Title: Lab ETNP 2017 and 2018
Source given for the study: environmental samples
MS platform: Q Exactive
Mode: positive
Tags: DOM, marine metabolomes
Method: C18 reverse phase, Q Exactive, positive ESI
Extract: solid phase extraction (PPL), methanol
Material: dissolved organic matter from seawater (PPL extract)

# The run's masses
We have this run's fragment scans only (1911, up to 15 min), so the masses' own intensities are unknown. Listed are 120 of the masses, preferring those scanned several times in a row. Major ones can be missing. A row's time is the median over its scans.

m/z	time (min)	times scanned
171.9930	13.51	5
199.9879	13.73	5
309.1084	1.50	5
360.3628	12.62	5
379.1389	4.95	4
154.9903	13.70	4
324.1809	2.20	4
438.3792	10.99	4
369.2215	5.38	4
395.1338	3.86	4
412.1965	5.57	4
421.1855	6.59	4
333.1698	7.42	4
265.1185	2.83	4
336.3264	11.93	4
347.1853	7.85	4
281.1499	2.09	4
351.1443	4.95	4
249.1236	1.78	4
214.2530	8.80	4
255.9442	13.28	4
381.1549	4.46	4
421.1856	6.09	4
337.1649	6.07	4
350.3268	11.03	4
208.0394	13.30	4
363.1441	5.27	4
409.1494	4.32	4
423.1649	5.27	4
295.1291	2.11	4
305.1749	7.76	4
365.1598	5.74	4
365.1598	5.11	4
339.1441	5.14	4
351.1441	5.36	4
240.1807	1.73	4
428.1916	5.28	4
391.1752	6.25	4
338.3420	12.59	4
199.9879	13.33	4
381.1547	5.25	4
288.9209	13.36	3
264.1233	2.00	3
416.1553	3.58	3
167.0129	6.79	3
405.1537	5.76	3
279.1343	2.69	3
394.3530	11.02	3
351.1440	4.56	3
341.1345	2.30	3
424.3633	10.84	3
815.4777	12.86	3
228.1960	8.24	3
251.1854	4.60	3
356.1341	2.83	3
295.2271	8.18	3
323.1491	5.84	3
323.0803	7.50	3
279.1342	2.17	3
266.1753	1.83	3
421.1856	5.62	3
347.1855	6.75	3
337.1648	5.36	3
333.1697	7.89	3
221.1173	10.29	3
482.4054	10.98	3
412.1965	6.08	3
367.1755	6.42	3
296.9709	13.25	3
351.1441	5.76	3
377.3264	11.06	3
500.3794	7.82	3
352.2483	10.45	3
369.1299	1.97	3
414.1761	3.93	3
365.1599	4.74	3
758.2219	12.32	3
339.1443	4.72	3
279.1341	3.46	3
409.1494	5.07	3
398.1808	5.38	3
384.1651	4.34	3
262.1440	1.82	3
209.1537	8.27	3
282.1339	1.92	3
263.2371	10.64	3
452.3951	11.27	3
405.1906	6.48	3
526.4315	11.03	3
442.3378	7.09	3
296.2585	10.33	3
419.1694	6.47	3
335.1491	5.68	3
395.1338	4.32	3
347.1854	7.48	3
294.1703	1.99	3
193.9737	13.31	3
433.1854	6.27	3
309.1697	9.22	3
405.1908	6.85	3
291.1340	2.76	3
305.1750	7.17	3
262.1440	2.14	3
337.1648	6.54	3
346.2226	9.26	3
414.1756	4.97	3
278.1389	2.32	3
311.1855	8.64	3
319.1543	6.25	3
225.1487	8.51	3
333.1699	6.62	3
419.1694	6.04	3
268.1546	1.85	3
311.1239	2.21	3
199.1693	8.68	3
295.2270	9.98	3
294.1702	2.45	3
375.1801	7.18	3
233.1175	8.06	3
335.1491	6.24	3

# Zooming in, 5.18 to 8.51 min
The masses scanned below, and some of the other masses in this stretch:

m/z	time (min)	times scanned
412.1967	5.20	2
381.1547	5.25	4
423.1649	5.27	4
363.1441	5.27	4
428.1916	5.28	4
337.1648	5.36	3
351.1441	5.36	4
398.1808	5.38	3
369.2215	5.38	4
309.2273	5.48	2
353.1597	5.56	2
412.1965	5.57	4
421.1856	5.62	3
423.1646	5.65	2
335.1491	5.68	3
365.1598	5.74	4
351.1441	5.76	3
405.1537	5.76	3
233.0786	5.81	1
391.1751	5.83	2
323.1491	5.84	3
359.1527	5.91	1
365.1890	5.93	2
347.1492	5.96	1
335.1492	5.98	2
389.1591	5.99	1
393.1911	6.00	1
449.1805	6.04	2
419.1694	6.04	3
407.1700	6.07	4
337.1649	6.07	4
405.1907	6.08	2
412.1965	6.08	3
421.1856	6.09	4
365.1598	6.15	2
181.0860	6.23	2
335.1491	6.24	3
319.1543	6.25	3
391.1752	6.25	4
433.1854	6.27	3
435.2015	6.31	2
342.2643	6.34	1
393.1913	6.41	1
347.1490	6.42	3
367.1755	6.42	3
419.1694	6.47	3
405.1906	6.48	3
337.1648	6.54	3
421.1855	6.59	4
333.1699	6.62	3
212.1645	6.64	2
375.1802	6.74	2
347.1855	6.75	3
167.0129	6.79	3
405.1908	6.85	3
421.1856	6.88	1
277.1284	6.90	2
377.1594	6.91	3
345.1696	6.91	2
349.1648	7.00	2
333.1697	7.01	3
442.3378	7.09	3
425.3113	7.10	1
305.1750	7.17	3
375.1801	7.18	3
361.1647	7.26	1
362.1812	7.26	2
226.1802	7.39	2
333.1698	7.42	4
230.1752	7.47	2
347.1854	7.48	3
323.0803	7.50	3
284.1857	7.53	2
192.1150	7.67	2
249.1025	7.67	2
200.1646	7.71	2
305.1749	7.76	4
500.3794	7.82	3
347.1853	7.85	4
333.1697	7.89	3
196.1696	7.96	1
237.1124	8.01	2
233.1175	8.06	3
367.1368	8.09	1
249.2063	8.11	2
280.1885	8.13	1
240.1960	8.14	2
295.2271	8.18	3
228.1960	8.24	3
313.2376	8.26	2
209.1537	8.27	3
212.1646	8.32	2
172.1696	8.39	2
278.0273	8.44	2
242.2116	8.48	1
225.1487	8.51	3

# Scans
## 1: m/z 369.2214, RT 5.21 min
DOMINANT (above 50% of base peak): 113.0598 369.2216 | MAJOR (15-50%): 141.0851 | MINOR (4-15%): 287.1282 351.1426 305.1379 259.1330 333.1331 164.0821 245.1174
Low-mass fragments fit 113.0598 C6H9O2+.

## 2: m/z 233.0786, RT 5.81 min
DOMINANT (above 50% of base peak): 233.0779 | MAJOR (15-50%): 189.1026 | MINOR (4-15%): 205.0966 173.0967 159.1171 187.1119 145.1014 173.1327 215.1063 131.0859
Tentative composition C11H14NaO4+.

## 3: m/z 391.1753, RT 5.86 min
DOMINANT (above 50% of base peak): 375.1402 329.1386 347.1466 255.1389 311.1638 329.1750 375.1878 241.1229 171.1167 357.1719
Ion C21H27O7+, likely [M+H]+ of C21H26O7; structure open. Estimated probability 0.75.
Peaks:
171.1167 C13H15+
241.1229 C16H17O2+
255.1389 C17H19O2+
311.1638 C20H23O3+ loss of CH4O4
329.1386 C19H21O5+ loss of C2H6O2
329.1750 C20H25O4+ loss of CH2O3

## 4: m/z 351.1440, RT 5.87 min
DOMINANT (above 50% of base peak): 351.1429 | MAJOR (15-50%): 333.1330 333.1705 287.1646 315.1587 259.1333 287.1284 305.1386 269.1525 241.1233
Ion C18H23O7+, likely [M+H]+ of C18H22O7; structure open. Estimated probability 0.86.
Peaks:
241.1233 C16H17O2+
259.1333 C16H19O3+ loss of C2H4O4
287.1284 C17H19O4+ loss of CH2O2 + H2O
305.1386 C17H21O5+ loss of CH2O2
333.1330 C18H21O6+ loss of H2O
351.1429 precursor

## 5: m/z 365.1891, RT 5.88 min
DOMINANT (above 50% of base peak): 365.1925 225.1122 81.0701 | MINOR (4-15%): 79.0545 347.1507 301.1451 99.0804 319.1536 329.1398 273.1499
Reads as calcium adduct ion (CaC13H33N4O3S+). Estimated probability 0.63.

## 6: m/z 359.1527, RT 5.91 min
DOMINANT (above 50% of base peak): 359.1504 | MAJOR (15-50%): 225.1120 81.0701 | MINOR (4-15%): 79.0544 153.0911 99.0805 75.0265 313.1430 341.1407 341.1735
Tentative formulas, best first: C17H27O6S+, score 0.89. Top candidate: [M+H]+ of C17H26O6S. Under C17H27O6S+: fragments: 225.1120 C12H17O4+, 153.0911 C9H13O2+, 99.0805 C6H11O+, 81.0701 C6H9+, 79.0544 C6H7+, 75.0265 C3H7S+.

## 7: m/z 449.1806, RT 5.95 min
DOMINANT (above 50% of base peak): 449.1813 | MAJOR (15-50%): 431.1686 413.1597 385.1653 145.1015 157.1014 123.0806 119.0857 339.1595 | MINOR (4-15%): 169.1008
Composition C23H29O9+; not identified further. Estimated probability 0.92.
Peaks:
119.0857 C9H11+
123.0806 C8H11O+
145.1015 C11H13+
157.1014 C12H13+
169.1008 C13H13+
339.1595 C21H23O4+
385.1653 C22H25O6+ loss of CH2O2 + H2O
413.1597 C23H25O7+ loss of 2 H2O
449.1813 precursor

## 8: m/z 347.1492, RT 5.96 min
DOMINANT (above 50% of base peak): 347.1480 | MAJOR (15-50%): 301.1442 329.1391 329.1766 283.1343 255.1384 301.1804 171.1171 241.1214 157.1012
Ion C19H23O6+, likely [M+H]+ of C19H22O6; structure open. Estimated probability 0.77.
Structure candidates for C19H22O6 [M+H]+, most likely first:
Gibberellic acid, C=C1CC23CC1(O)CCC2C12C=CC(O)C(C)(C(=O)O1)C2C3C(=O)O: 0.17
Ponalactone A, CC(C)C1OC(=O)C=C2C1=CC1OC(=O)C3(C)C(O)C4OC4C2(C)C13: 0.06
something else: 0.77
Peaks:
157.1012 C12H13+
171.1171 C13H15+
255.1384 C17H19O2+ loss of C2H4O4
301.1442 C18H21O4+ loss of CH2O2
329.1391 C19H21O5+ loss of H2O
347.1480 precursor

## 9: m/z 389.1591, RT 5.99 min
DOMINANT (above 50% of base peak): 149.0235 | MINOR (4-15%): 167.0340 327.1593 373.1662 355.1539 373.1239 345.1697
Tentative composition C21H25O7+. This scan alone may not settle the call. Estimated probability 0.84.
Peaks:
149.0235 C8H5O3+
167.0340 C8H7O4+
327.1593 C20H23O4+ loss of CH2O3
345.1697 C20H25O5+ loss of CO2

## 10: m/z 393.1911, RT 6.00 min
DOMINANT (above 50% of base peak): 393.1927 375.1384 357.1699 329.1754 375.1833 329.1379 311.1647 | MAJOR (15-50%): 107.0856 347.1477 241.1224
Ion C21H29O7+, likely [M+H]+ of C21H28O7; structure open. Estimated probability 0.86.
Peaks:
107.0856 C8H11+
241.1224 C16H17O2+
311.1647 C20H23O3+
329.1379 C19H21O5+
329.1754 C20H25O4+ loss of CH2O2 + H2O
357.1699 C21H25O5+ loss of 2 H2O
393.1927 precursor

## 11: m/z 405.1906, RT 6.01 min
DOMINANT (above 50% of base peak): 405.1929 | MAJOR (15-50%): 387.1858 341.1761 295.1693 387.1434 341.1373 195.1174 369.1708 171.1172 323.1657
Ion C22H29O7+, likely [M+H]+ of C22H28O7; structure open. Estimated probability 0.81.
Peaks:
171.1172 C13H15+
195.1174 C15H15+
295.1693 C20H23O2+
341.1761 C21H25O4+ loss of CH2O2 + H2O
369.1708 C22H25O5+ loss of 2 H2O
405.1929 precursor

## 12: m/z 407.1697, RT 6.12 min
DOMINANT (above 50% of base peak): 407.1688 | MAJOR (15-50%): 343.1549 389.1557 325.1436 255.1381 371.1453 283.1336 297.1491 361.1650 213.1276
Ion C21H27O8+, likely [M+H]+ of C21H26O8; structure open. Estimated probability 0.84.
Peaks:
213.1276 C15H17O+
255.1381 C17H19O2+
283.1336 C18H19O3+
297.1491 C19H21O3+
325.1436 C20H21O4+
343.1549 C20H23O5+ loss of CH2O2 + H2O
361.1650 C20H25O6+ loss of CH2O2
407.1688 precursor

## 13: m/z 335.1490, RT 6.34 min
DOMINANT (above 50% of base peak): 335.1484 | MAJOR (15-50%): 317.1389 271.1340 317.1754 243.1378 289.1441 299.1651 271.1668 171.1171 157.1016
Ion C18H23O6+, likely [M+H]+ of C18H22O6; structure open. Estimated probability 0.75.
Peaks:
157.1016 C12H13+
171.1171 C13H15+
243.1378 C16H19O2+ loss of C2H4O4
271.1340 C17H19O3+ loss of CH2O2 + H2O
289.1441 C17H21O4+ loss of CH2O2
317.1389 C18H21O5+ loss of H2O
335.1484 precursor

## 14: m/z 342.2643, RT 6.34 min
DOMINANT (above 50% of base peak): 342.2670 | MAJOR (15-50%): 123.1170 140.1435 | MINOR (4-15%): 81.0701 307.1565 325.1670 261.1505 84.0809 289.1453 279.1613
Low-mass fragments fit 140.1435 C9H18N+, 123.1170 C9H15+, 84.0809 C5H10N+, 81.0701 C6H9+. Often a marker: 84.0809 (lysine or pipecolate immonium); isomers are possible. Tentative formulas, best first: C19H36NO4+, score 0.29.

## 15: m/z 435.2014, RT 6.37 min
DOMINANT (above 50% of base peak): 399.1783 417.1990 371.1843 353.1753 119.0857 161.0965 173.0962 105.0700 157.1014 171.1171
Tentative composition C23H31O8+. Estimated probability 0.60.
Peaks:
105.0700 C8H9+
119.0857 C9H11+
157.1014 C12H13+
161.0965 C11H13O+
171.1171 C13H15+
173.0962 C12H13O+
353.1753 C22H25O4+

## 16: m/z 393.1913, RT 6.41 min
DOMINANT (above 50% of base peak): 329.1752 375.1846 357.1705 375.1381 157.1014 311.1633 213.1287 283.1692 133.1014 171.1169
Ion C21H29O7+, likely [M+H]+ of C21H28O7; structure open. Estimated probability 0.86.
Peaks:
133.1014 C10H13+
157.1014 C12H13+
171.1169 C13H15+
283.1692 C19H23O2+
329.1752 C20H25O4+ loss of CH2O2 + H2O
357.1705 C21H25O5+ loss of 2 H2O

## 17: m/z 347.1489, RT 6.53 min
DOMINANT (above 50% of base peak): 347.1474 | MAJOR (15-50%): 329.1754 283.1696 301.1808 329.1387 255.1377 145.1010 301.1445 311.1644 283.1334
Tentative composition C17H24NaO6+. Estimated probability 0.71.
Peaks:
145.1010 C11H13+
255.1377 C17H19O2+
347.1474 precursor

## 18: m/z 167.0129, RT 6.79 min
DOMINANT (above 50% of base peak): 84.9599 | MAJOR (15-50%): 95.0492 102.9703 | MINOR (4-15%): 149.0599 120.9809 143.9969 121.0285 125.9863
Likely inorganic or metal-containing ion. Estimated probability 0.80.

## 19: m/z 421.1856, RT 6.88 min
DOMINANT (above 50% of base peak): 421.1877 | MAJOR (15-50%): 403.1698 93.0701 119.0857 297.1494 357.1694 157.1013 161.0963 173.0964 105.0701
Ion C22H29O8+, likely [M+H]+ of C22H28O8; structure open. Estimated probability 0.91.
Structure candidates for C22H28O8 [M+H]+, most likely first:
CC(=O)OC1C(=O)OC2CC3C(C)=CC(=O)C(O)C3(C)C3C4OCC23C1C(C)C4O (in silico): 0.13
COC1=C(OC)C(=O)C2(C)C(C1)CC1OC(=O)CC3C(CO)=C(OC)C(=O)C2C13C: 0.10
C=CC1OC2CC34C5CC(C(C)(C)C)C36C(OC(=O)C6O)OC4(C(=O)O5)C2(O)C1C: 0.05
C=CC1(C)CC(=O)C23OC(=O)OC4CCC(C)(C)C(C5OC(=O)OC5C2(C)O1)C43C: 0.03
something else: 0.69
Peaks:
93.0701 C7H9+
105.0701 C8H9+
119.0857 C9H11+
157.1013 C12H13+
161.0963 C11H13O+
173.0964 C12H13O+
297.1494 C19H21O3+
357.1694 C21H25O5+ loss of CH2O2 + H2O
421.1877 precursor

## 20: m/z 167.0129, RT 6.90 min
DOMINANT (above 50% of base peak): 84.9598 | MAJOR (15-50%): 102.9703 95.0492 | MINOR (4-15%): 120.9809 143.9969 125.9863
Likely inorganic or metal-containing ion. Estimated probability 0.80.

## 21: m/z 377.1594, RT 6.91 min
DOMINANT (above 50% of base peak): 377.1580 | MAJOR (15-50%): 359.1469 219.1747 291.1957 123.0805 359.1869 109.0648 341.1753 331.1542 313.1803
Ion C20H25O7+, likely [M+H]+ of C20H24O7; structure open. Estimated probability 0.75.
Peaks:
109.0648 C7H9O+
123.0805 C8H11O+
331.1542 C19H23O5+ loss of CH2O2
377.1580 precursor

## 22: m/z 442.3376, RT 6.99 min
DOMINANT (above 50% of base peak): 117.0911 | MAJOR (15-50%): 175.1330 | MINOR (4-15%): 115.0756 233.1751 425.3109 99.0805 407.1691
[M+NH4]+ of C21H44O8, probably PPG (7), CC(O)COC(C)COC(C)COC(C)COC(C)COC(C)COC(C)CO. Estimated probability 0.73. Likely class: Organooxygen compounds.
Structure candidates for C21H44O8 [M+NH4]+, most likely first:
PPG (7), CC(O)COC(C)COC(C)COC(C)COC(C)COC(C)COC(C)CO: 0.73
CC(O)COCC(C)OCC(C)OCC(C)OCC(C)OCC(C)OCC(C)O: 0.04
something else: 0.23
Peaks:
99.0805 C6H11O+
115.0756 C6H11O2+
117.0911 C6H13O2+
175.1330 C9H19O3+
233.1751 C12H25O4+
425.3109 C21H45O8+ loss of NH3

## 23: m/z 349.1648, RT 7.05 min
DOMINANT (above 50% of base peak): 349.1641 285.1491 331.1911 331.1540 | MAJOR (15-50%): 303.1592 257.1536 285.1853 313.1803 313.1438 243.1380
Ion C19H25O6+, likely [M+H]+ of C19H24O6; structure open. Estimated probability 0.87.
Peaks:
243.1380 C16H19O2+
257.1536 C17H21O2+ loss of C2H4O4
285.1491 C18H21O3+ loss of CH2O2 + H2O
303.1592 C18H23O4+ loss of CH2O2
313.1438 C19H21O4+ loss of 2 H2O
331.1540 C19H23O5+ loss of H2O
349.1641 precursor

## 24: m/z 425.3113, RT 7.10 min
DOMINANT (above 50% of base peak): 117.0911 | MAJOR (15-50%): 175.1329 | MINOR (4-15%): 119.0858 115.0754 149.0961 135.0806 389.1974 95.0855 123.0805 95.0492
Elutes with scan 22, and together they fit one molecule, C21H44O8, as [M+NH4]+ there and [M+H]+ here. [M+H]+ of C21H44O8, probably PPG (7), CC(O)COC(C)COC(C)COC(C)COC(C)COC(C)COC(C)CO. Estimated probability 0.82.
Structure candidates for C21H44O8 [M+H]+, most likely first:
PPG (7), CC(O)COC(C)COC(C)COC(C)COC(C)COC(C)COC(C)CO: 0.82
something else: 0.18
Peaks:
95.0492 C6H7O+
95.0855 C7H11+
115.0754 C6H11O2+
117.0911 C6H13O2+
119.0858 C9H11+
123.0805 C8H11O+
135.0806 C9H11O+
149.0961 C10H13O+
175.1329 C9H19O3+

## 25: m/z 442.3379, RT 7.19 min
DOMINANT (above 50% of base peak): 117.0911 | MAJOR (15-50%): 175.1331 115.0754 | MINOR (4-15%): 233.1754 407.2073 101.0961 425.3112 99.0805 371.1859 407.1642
[M+NH4]+ of C21H44O8, probably PPG (7), CC(O)COC(C)COC(C)COC(C)COC(C)COC(C)COC(C)CO. Estimated probability 0.72.
Structure candidates for C21H44O8 [M+NH4]+, most likely first:
PPG (7), CC(O)COC(C)COC(C)COC(C)COC(C)COC(C)COC(C)CO: 0.72
CC(O)COCC(C)OCC(C)OCC(C)OCC(C)OCC(C)OCC(C)O: 0.04
something else: 0.24
Peaks:
99.0805 C6H11O+
101.0961 C6H13O+
115.0754 C6H11O2+
117.0911 C6H13O2+
175.1331 C9H19O3+
233.1754 C12H25O4+
425.3112 C21H45O8+ loss of NH3

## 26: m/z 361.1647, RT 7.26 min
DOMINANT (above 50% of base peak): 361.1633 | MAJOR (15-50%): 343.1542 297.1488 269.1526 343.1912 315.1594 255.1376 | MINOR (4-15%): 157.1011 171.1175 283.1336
Ion C20H25O6+, likely [M+H]+ of C20H24O6; structure open. Estimated probability 0.83.
Peaks:
157.1011 C12H13+
171.1175 C13H15+
255.1376 C17H19O2+
283.1336 C18H19O3+ loss of C2H6O3
297.1488 C19H21O3+ loss of CH2O2 + H2O
315.1594 C19H23O4+ loss of CH2O2
343.1542 C20H23O5+ loss of H2O
361.1633 precursor

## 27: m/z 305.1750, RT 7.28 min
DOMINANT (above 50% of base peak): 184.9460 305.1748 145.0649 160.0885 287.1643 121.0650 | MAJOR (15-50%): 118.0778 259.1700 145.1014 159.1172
Composition C18H25O4+; not identified further. Estimated probability 0.99.
Peaks:
118.0778 C9H10+•
121.0650 C8H9O+
145.0649 C10H9O+
145.1014 C11H13+
159.1172 C12H15+
160.0885 C11H12O+•
259.1700 C17H23O2+ loss of CH2O2
287.1643 C18H23O3+ loss of H2O
305.1748 precursor

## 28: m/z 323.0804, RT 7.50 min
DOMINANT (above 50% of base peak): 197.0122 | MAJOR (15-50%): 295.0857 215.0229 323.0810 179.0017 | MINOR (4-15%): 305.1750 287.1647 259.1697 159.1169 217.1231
Likely metal adduct ion. This scan alone may not settle the call. Estimated probability 0.69.

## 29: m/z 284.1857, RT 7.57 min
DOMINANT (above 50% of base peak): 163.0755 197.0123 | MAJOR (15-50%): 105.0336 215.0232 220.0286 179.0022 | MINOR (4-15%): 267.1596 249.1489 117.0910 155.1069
Ion C15H26NO4+, likely [M+NH4]+ of C15H22O4; structure open. Much of the strong signal is not assigned to this ion.

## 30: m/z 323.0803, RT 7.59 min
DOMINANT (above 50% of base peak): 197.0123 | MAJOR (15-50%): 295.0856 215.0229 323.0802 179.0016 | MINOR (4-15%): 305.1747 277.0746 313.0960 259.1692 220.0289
Losses from the precursor: CO to 295.0856.

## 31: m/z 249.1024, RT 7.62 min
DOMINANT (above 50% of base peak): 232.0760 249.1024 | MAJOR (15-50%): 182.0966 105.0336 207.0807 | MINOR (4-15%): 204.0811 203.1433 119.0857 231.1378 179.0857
[M+H]+ of C16H12N2O; a weak lead is 2-cyano-3,3-diphenylprop-2-enamide, N#CC(C(N)=O)=C(c1ccccc1)c1ccccc1 or something close to it. Estimated probability 0.50.
Structure candidates for C16H12N2O [M+H]+, most likely first:
2-cyano-3,3-diphenylprop-2-enamide, N#CC(C(N)=O)=C(c1ccccc1)c1ccccc1: 0.27
something else: 0.73
Peaks:
105.0336 C7H5O+
179.0857 C14H11+ loss of C2H2N2O
182.0966 C13H12N+ loss of C3HNO
204.0811 C15H10N+ loss of CH3NO
207.0807 C15H11O+ loss of CH2N2
232.0760 C16H10NO+ loss of NH3
249.1024 precursor

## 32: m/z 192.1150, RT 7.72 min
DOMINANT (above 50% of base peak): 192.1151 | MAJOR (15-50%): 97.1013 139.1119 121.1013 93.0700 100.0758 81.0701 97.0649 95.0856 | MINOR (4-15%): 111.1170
Ion C9H19ClNO+, likely [M+H]+ of C9H18ClNO; structure open. Estimated probability 0.78.
Structure candidates for C9H18ClNO [M+H]+, most likely first:
9-chlorononanamide, NC(=O)CCCCCCCCCl: 0.44
something else: 0.56
Peaks:
81.0701 C6H9+
93.0700 C7H9+
95.0856 C7H11+
97.0649 C6H9O+
97.1013 C7H13+ loss of C2H6ClNO
100.0758 C5H10NO+ loss of C4H9Cl
111.1170 C8H15+ loss of CH4ClNO
192.1151 precursor

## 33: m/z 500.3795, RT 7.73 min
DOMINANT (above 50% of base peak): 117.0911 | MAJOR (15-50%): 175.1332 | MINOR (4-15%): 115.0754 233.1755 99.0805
[M+NH4]+ of C24H50O9, probably PPG (8), CC(O)COC(C)COC(C)COC(C)COC(C)COC(C)COC(C)COC(C)CO. Estimated probability 0.76.
Structure candidates for C24H50O9 [M+NH4]+, most likely first:
PPG (8), CC(O)COC(C)COC(C)COC(C)COC(C)COC(C)COC(C)COC(C)CO: 0.76
OCCCOCCCOCCCOCCCOCCCOCCCOCCCOCCCO: 0.05
CC(O)COC(C)COC(C)COC(C)COCC(C)OCC(C)OCC(C)OCC(C)O: 0.04
something else: 0.15
Peaks:
99.0805 C6H11O+
115.0754 C6H11O2+
117.0911 C6H13O2+
175.1332 C9H19O3+
233.1755 C12H25O4+

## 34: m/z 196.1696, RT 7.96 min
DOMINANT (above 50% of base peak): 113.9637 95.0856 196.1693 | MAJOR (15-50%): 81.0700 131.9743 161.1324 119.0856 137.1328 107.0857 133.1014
Composition C12H22NO+; not identified further. Estimated probability 1.00.
Peaks:
81.0700 C6H9+
95.0856 C7H11+
107.0857 C8H11+ loss of C4H11NO
119.0856 C9H11+
133.1014 C10H13+
137.1328 C10H17+ loss of C2H5NO
161.1324 C12H17+ loss of H2O + NH3
196.1693 precursor

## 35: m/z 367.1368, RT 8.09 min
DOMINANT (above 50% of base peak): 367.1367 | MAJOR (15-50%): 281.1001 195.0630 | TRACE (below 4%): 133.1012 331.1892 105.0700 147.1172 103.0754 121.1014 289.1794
Composition C16H24NaO8+; not identified further. Estimated probability 0.98.
Peaks:
103.0754 C5H11O2+
105.0700 C8H9+
121.1014 C9H13+
133.1012 C10H13+
147.1172 C11H15+
195.0630 C8H12NaO4+
281.1001 C12H18NaO6+ loss of C4H6O2
367.1367 precursor

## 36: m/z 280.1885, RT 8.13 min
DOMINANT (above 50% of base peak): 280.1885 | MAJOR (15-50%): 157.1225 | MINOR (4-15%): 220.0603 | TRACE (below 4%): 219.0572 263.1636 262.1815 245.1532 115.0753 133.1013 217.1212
Ion C14H27NNaO3+, likely [M+Na]+ of C14H27NO3; structure open. Another ion of the same compound would help confirm this. Estimated probability 0.93.
Peaks:
115.0753 C6H11O2+
133.1013 C10H13+
157.1225 C9H17O2+
280.1885 precursor

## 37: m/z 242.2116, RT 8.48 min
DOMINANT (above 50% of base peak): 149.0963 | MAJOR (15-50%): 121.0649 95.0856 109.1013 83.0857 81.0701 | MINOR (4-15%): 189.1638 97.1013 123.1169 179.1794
Composition C14H28NO2+; not identified further. Estimated probability 0.91.
Peaks:
81.0701 C6H9+
83.0857 C6H11+
95.0856 C7H11+
97.1013 C7H13+
109.1013 C8H13+
121.0649 C8H9O+
123.1169 C9H15+
179.1794 C13H23+ loss of CH5NO2
189.1638 C14H21+ loss of 2 H2O + NH3

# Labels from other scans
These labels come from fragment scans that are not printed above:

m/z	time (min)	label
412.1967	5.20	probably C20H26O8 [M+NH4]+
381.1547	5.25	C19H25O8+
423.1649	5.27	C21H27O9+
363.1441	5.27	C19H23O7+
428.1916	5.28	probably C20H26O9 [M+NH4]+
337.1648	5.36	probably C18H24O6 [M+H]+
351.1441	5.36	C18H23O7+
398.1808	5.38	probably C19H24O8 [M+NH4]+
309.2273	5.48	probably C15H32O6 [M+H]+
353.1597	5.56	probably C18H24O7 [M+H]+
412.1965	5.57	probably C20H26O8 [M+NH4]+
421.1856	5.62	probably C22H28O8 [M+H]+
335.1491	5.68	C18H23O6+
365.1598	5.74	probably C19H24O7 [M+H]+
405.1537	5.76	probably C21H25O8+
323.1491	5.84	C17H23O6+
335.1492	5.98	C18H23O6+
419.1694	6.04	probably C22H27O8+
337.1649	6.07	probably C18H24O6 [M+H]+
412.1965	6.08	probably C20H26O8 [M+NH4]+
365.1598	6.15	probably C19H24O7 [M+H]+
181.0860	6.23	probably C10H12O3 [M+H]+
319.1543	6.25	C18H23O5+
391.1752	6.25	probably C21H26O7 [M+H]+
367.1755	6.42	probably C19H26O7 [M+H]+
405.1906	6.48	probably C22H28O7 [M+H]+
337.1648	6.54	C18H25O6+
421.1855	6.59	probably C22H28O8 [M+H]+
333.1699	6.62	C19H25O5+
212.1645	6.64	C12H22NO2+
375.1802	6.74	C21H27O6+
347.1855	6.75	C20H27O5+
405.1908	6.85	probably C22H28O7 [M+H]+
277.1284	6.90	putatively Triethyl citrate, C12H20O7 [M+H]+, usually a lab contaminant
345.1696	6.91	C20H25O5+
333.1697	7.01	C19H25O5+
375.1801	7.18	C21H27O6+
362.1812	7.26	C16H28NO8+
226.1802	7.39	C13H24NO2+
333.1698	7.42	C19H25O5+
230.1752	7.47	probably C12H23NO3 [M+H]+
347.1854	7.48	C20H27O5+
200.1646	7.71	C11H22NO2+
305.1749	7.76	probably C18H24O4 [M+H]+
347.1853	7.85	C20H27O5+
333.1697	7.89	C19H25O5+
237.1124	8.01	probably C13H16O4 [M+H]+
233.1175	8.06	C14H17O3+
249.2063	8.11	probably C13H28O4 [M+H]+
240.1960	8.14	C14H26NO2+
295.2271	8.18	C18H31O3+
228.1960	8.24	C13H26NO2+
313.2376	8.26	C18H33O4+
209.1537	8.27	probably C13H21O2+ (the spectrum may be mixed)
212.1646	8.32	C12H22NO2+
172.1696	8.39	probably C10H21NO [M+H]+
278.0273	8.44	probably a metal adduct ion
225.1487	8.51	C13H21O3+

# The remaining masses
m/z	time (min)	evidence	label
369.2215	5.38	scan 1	not assigned
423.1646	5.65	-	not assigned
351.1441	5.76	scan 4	probably C18H22O7 [M+H]+
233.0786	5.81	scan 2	tentatively C11H14NaO4+
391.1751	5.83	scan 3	probably C21H26O7 [M+H]+
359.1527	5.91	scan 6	not assigned
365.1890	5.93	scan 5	probably a calcium adduct ion
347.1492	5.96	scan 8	probably C19H22O6 [M+H]+
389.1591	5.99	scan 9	tentatively C21H25O7+
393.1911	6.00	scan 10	probably C21H28O7 [M+H]+
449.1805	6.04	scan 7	C23H29O9+
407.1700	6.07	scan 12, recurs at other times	probably C21H26O8 [M+H]+ (perhaps background, or a peak's tail)
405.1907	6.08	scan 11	probably C22H28O7 [M+H]+
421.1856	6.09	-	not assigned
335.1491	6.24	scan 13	probably C18H22O6 [M+H]+
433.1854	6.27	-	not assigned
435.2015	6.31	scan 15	tentatively C23H31O8+
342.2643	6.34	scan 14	not assigned
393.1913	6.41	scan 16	probably C21H28O7 [M+H]+
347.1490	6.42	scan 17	tentatively C17H24NaO6+
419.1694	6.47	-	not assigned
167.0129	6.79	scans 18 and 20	probably an inorganic or metal-containing ion
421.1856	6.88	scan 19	probably C22H28O8 [M+H]+
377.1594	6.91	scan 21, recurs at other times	probably C20H24O7 [M+H]+ (perhaps background, or a peak's tail)
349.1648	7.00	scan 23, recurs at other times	probably C19H24O6 [M+H]+ (perhaps background, or a peak's tail)
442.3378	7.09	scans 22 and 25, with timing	probably [M+NH4]+ of the molecule that gives 425.3113 (likely PPG (7)), usually a lab contaminant
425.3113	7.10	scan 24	likely PPG (7), C21H44O8 [M+H]+, usually a lab contaminant
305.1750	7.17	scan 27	C18H25O4+
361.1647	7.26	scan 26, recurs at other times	probably C20H24O6 [M+H]+ (perhaps background, or a peak's tail)
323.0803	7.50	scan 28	probably a metal adduct ion
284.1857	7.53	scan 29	probably C15H22O4 [M+NH4]+ (the spectrum may be mixed)
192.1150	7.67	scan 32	probably C9H18ClNO [M+H]+
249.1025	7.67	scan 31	tentatively 2-cyano-3,3-diphenylprop-2-enamide or an isomer, C16H12N2O [M+H]+
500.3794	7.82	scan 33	likely PPG (8), C24H50O9 [M+NH4]+, usually a lab contaminant
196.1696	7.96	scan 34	C12H22NO+
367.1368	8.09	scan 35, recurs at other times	C16H24NaO8+ (perhaps background, or a peak's tail)
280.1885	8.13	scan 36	probably C14H27NO3 [M+Na]+
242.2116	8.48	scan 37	C14H28NO2+

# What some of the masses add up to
- At 7.10 min, 2 masses probably come from one molecule, likely PPG (7) (C21H44O8), usually a lab contaminant: 425.3113 [M+H]+ and 442.3378 [M+NH4]+.